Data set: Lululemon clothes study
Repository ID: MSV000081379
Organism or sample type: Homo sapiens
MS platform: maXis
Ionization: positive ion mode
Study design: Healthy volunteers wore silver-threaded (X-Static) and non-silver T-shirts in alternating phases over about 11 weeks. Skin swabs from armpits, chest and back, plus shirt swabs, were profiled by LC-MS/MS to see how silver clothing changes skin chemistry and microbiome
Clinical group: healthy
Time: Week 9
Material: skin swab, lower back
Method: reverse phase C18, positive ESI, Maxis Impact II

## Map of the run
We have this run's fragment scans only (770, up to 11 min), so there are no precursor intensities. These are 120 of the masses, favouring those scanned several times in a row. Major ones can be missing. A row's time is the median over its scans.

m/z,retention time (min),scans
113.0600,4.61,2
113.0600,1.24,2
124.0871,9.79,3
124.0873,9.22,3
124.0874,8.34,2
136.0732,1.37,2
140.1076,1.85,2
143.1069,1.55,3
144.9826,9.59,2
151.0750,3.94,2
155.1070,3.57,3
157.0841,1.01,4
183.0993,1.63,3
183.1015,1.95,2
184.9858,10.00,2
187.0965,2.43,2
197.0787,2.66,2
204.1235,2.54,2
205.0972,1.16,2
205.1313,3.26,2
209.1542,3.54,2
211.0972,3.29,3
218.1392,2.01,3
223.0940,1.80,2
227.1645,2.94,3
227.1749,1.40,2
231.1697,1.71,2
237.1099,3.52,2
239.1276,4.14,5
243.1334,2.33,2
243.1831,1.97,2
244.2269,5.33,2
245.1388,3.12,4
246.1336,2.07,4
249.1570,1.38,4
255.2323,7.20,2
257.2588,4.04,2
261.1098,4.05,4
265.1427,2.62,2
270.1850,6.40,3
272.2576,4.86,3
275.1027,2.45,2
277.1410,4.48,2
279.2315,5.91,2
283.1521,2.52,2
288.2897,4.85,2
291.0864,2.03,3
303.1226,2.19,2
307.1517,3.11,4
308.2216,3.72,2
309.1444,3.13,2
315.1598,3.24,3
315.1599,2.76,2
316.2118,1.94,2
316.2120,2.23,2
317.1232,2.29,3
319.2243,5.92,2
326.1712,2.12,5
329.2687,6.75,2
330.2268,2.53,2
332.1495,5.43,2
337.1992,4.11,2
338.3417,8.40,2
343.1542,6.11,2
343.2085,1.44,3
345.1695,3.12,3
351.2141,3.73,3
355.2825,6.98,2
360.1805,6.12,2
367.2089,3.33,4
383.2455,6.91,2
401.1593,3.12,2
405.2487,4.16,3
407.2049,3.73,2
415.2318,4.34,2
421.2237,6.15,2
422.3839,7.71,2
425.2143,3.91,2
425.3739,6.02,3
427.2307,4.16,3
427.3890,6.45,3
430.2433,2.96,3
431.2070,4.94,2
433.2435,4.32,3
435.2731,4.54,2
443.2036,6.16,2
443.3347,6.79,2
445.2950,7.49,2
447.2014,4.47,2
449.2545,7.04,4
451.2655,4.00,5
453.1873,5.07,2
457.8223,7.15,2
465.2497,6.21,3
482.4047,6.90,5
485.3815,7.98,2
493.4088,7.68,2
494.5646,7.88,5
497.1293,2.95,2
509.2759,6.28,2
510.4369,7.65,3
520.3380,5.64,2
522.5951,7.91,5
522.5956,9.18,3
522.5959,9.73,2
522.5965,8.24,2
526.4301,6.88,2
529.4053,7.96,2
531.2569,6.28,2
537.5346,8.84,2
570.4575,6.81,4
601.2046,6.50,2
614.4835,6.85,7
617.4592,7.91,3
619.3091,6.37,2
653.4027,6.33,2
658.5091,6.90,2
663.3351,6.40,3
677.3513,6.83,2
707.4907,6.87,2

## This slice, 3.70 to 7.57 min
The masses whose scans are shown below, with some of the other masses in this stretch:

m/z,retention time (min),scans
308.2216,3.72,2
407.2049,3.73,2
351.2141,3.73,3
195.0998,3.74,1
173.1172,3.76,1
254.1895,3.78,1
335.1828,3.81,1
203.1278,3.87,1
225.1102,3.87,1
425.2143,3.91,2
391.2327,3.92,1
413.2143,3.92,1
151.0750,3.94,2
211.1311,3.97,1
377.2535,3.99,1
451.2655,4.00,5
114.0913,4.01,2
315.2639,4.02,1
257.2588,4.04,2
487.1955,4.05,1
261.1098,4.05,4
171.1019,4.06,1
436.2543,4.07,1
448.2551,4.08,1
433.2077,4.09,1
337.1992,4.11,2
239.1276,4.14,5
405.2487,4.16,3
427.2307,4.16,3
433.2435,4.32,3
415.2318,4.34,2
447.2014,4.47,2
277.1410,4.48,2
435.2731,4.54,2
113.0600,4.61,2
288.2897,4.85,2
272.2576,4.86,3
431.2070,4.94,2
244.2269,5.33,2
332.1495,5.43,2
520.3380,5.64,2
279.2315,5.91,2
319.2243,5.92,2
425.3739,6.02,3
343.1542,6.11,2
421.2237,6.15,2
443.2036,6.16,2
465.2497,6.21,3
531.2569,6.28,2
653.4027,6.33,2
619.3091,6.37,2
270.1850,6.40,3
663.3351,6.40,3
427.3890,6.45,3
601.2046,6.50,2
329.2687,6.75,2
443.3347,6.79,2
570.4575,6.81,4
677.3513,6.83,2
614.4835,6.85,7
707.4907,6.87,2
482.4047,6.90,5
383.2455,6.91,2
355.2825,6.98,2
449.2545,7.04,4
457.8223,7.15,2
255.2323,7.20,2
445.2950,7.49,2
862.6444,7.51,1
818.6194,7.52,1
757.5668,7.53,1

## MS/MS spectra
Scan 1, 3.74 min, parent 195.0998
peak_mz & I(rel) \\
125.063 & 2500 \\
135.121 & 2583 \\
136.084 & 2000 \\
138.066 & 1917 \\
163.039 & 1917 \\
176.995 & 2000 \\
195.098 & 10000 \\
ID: Tentative composition C9H16NaO3+. This scan alone may not settle the call.

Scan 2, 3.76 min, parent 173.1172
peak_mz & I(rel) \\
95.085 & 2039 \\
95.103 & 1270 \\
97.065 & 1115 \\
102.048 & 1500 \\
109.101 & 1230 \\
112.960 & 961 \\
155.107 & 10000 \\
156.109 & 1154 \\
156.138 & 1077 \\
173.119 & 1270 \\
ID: Ion C9H17O3+, likely [M+H]+ of C9H16O3; structure open. This scan alone may not settle the call.
Possible structures for C9H16O3 [M+H]+ (probability):
  4-oxononanoic acid, CCCCCC(=O)CCC(=O)O: 0.18
  6-(2-hydroxybutyl)oxan-2-one, CCC(O)CC1CCCC(=O)O1: 0.05
  other: 0.77
Fragment ions:
  95.085 = C7H11+ (loss of C2H6O3)
  97.065 = C6H9O+ (loss of C3H8O2)
  109.101 = C8H13+ (loss of CH2O2 + H2O)
  155.107 = C9H15O2+ (loss of H2O)
  173.119 = precursor

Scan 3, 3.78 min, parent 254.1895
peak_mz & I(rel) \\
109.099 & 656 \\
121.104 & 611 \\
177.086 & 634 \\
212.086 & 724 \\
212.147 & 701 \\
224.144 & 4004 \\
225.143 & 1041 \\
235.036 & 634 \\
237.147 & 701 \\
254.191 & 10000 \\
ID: Tentative composition C18H24N+. This scan alone may not settle the call.

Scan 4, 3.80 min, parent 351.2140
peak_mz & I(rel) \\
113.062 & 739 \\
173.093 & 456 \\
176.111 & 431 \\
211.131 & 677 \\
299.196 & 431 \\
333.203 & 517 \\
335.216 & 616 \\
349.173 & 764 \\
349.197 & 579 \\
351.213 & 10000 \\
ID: Tentative composition C20H31O5+. This scan alone may not settle the call.

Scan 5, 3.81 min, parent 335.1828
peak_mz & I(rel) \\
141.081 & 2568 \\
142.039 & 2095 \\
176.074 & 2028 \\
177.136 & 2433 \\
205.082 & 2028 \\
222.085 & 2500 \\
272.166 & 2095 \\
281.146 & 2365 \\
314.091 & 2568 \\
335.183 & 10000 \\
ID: Tentative composition C17H28NaO5+. This ion alone may not settle the call.

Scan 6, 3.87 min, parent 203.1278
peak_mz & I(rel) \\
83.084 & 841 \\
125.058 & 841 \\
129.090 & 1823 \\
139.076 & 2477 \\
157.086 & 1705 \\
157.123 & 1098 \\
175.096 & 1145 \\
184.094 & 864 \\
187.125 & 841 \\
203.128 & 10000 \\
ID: Tentative composition C10H19O4+.
Possible structures for C10H18O4 [M+H]+ (probability):
  8-ethoxy-8-oxooctanoic acid, CCOC(=O)CCCCCCC(=O)O: 0.11
  3-ethoxycarbonyl-2-ethylpentanoic acid, CCOC(=O)C(CC)C(CC)C(=O)O: 0.03
  other: 0.86
Fragment ions:
  125.058 = C7H9O2+
  129.090 = C7H13O2+ (loss of C3H6O2)
  139.076 = C8H11O2+
  157.086 = C8H13O3+ (loss of C2H6O)
  157.123 = C9H17O2+ (loss of CH2O2)
  175.096 = C8H15O4+ (loss of C2H4)
  203.128 = precursor

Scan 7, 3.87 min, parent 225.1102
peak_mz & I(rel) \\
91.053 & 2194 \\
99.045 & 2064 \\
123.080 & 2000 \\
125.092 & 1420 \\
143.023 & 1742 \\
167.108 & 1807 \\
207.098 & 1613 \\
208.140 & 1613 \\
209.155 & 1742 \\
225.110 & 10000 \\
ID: Ion formula C10H18NaO4+; adduct and structure open. This ion alone may not settle the call.

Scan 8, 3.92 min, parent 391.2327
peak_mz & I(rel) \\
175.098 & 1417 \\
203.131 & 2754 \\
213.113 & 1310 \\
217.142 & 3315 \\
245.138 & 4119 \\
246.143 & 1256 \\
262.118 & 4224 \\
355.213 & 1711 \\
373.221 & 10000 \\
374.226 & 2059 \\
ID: Tentative composition C19H35O8+.
Fragment ions:
  175.098 = C8H15O4+
  213.113 = C11H17O4+
  217.142 = C11H21O4+
  245.138 = C12H21O5+
  355.213 = C19H31O6+ (loss of 2 H2O)
  373.221 = C19H33O7+ (loss of H2O)

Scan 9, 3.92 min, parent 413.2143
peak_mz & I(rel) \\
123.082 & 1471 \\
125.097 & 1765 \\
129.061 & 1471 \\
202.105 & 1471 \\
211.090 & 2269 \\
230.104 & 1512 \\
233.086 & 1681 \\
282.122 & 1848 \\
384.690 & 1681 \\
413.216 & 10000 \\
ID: Ion formula C19H34NaO8+; adduct and structure open. This ion alone may not settle the call.

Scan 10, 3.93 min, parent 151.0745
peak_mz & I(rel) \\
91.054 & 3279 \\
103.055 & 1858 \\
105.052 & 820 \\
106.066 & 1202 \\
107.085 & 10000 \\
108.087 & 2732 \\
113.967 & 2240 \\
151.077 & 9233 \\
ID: Ion C9H11O2+, likely [M+H]+ of C9H10O2; structure open.
Possible structures for C9H10O2 [M+H]+ (probability):
  3,4-Dimethylbenzoic acid, Cc1ccc(C(=O)O)cc1C: 0.13
  3,5-dimethylbenzoic acid, Cc1cc(C)cc(C(=O)O)c1: 0.06
  Methyl p-toluate, COC(=O)c1ccc(C)cc1: 0.03
  other: 0.78
Fragment ions:
  91.054 = C7H7+ (loss of C2H4O2)
  103.055 = C8H7+ (loss of CH4O2)
  107.085 = C8H11+ (loss of CO2)
  151.077 = precursor

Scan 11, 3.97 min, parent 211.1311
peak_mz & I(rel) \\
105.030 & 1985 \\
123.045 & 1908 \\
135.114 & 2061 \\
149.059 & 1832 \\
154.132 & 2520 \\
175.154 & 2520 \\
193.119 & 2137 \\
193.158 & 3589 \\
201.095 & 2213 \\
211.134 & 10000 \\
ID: Tentative composition C12H19O3+. This scan alone may not settle the call.

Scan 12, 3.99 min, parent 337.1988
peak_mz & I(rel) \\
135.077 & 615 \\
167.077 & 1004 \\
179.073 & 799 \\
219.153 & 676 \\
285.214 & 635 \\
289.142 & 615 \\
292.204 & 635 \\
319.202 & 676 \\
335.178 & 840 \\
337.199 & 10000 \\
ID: Tentative composition C15H25N6O3+. This scan alone may not settle the call.

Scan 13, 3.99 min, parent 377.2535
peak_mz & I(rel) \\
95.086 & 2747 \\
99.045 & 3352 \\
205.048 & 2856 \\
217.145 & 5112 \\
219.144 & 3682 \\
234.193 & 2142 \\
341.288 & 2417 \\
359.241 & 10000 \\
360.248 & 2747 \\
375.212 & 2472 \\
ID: Ion formula C19H37O7+; adduct and structure open. This scan alone may not settle the call.

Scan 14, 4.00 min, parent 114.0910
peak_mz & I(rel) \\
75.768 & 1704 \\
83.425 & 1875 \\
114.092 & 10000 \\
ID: Ion formula C6H12NO+; adduct and structure open. This scan alone may not settle the call.

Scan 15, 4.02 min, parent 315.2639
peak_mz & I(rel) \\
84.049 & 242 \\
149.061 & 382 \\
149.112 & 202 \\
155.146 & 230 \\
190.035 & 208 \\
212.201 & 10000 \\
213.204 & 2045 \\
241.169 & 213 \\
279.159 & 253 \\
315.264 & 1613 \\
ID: [M+H]+ of C17H34N2O3; best candidate, uncertain: 2-[3-(decanoylamino)propyl-dimethylazaniumyl]acetate, CCCCCCCCCC(=O)NCCC[N+](C)(C)CC(=O)[O-].
Possible structures for C17H34N2O3 [M+H]+ (probability):
  2-[3-(decanoylamino)propyl-dimethylazaniumyl]acetate, CCCCCCCCCC(=O)NCCC[N+](C)(C)CC(=O)[O-]: 0.52
  other: 0.48
Fragment ions:
  212.201 = C13H26NO+
  315.264 = precursor

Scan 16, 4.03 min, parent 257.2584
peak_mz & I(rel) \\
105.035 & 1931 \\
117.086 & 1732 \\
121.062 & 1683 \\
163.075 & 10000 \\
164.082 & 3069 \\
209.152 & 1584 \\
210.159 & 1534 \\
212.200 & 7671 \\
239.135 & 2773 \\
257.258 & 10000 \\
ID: Tentative composition C15H33N2O+. This scan alone may not settle the call. Much of the strong signal is not assigned to this ion.

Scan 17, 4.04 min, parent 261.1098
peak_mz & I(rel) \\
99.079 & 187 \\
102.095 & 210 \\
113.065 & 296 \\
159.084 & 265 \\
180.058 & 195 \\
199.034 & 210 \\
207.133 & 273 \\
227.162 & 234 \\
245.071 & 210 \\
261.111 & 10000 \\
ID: Ion formula C13H18NaO4+; adduct and structure open. This ion alone may not settle the call.

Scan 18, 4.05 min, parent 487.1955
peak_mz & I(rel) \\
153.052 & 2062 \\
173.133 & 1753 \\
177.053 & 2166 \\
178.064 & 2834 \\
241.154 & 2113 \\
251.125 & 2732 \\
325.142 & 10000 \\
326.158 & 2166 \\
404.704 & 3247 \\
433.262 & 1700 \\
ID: Neutral losses: C6H10O5 to 325.142. No formula scored well. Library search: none.

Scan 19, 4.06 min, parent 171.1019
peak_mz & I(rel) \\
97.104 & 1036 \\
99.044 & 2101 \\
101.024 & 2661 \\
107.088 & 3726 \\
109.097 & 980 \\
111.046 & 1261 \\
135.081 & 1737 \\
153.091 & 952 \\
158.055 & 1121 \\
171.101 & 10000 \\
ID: Tentative composition C9H15O3+.

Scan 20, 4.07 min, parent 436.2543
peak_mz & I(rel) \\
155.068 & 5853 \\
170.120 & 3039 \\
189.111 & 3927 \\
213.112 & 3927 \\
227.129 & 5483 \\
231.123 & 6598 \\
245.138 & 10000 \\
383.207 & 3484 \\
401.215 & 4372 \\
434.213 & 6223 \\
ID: Ion formula C20H38NO9+; adduct and structure open. This scan alone may not settle the call.
Fragment ions:
  170.120 = C9H16NO2+
  189.111 = C9H17O4+
  213.112 = C11H17O4+
  227.129 = C12H19O4+
  231.123 = C11H19O5+
  245.138 = C12H21O5+
  383.207 = C20H31O7+ (loss of 2 H2O + NH3)
  401.215 = C20H33O8+ (loss of H2O + NH3)

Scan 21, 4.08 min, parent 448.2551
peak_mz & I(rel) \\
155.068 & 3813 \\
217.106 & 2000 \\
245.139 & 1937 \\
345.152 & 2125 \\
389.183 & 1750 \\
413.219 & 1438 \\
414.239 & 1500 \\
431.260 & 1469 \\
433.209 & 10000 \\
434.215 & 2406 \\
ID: Tentative composition C21H38NO9+. This ion alone may not settle the call. Much of the strong signal is not assigned to this ion.

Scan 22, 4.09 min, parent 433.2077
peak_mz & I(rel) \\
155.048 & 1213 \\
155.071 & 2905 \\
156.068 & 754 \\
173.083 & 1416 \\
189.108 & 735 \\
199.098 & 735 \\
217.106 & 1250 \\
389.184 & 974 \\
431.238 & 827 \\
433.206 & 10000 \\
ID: Ion formula C20H33O10+; adduct and structure open. This scan alone may not settle the call.

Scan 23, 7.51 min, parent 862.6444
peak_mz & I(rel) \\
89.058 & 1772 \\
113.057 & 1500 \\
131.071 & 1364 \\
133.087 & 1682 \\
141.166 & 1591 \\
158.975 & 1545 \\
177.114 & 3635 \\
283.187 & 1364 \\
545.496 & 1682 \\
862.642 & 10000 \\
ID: Low-mass fragments fit 89.058 C4H9O2+. No formula scored well. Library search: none.

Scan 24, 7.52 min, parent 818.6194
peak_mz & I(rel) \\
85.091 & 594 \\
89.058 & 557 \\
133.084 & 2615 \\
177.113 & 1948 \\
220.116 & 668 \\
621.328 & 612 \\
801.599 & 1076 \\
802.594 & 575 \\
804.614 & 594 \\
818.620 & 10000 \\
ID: Neutral losses: NH3 to 801.599. Low-mass fragments fit 89.058 C4H9O2+. No formula scored well. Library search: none.

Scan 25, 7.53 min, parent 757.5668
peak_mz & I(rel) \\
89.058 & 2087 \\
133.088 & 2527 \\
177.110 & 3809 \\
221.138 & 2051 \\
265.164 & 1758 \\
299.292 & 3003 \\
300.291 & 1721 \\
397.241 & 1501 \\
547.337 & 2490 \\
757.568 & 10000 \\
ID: Tentative composition C39H81O13+. This scan alone may not settle the call.

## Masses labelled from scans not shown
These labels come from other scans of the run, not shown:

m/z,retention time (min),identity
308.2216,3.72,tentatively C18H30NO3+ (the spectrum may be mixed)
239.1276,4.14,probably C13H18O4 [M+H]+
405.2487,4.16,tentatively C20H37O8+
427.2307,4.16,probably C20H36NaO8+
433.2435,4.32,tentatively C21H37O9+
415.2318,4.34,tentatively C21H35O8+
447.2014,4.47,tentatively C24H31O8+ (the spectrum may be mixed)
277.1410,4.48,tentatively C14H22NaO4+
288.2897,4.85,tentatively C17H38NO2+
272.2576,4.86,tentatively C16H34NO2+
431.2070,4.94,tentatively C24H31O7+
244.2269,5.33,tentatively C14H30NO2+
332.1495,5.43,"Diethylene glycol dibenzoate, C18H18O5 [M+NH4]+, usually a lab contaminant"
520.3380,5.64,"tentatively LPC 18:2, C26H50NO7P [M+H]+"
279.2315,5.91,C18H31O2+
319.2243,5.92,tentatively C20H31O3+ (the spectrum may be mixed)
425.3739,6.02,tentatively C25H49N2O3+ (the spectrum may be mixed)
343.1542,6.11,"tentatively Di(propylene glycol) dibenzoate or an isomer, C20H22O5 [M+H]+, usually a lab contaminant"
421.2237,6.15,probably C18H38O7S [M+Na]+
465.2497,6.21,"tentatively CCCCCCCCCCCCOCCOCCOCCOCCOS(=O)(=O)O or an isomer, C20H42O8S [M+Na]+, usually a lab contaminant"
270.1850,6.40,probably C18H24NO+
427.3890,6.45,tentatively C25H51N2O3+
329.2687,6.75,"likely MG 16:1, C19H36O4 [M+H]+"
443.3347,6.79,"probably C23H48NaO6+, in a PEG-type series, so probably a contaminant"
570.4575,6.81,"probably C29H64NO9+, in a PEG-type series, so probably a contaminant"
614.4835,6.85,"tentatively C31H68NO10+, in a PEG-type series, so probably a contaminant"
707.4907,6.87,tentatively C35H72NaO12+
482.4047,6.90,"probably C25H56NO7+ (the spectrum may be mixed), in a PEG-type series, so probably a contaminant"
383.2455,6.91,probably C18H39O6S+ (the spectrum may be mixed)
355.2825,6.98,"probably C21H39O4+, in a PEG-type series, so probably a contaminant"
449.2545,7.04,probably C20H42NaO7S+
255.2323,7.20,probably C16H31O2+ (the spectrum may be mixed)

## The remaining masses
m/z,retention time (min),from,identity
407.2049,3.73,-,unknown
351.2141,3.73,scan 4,tentatively C20H31O5+
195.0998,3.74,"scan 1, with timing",probably [M+Na]+ of the molecule that gives 173.1172 (C9H16O3)
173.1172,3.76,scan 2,probably C9H16O3 [M+H]+
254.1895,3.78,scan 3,tentatively C18H24N+
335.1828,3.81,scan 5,tentatively C17H28NaO5+
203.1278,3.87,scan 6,tentatively C10H19O4+
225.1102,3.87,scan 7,probably C10H18NaO4+
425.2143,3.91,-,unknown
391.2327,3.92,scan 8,tentatively C19H35O8+
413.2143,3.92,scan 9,probably C19H34NaO8+
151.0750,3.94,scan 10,probably C9H10O2 [M+H]+
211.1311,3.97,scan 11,tentatively C12H19O3+
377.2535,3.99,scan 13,probably C19H37O7+
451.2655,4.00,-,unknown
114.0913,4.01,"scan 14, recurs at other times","probably C6H12NO+ (perhaps background, or a peak's tail)"
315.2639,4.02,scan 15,"tentatively 2-[3-(decanoylamino)propyl-dimethylazaniumyl]acetate, C17H34N2O3 [M+H]+, usually a lab contaminant"
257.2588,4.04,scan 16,tentatively C15H33N2O+ (the spectrum may be mixed)
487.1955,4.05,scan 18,unknown
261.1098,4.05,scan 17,probably C13H18NaO4+
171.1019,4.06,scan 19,tentatively C9H15O3+
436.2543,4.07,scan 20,probably C20H38NO9+
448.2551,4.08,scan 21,tentatively C21H38NO9+ (the spectrum may be mixed)
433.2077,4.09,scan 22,probably C20H33O10+
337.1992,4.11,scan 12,tentatively C15H25N6O3+
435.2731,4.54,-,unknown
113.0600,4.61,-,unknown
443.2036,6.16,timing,probably [M+2Na-H]+ of the molecule that gives 421.2237 (C18H38O7S)
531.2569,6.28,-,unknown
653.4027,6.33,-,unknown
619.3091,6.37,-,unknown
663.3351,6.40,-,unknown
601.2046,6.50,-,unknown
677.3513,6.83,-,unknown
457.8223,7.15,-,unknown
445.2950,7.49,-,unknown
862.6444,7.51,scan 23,unknown
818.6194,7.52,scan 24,unknown
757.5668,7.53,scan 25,tentatively C39H81O13+

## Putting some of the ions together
- At 3.76 min, 2 masses probably come from one molecule, C9H16O3: 173.1172 [M+H]+ and 195.0998 [M+Na]+.
- At 6.15 min, 2 masses probably come from one molecule, C18H38O7S: 421.2237 [M+Na]+ and 443.2036 [M+2Na-H]+.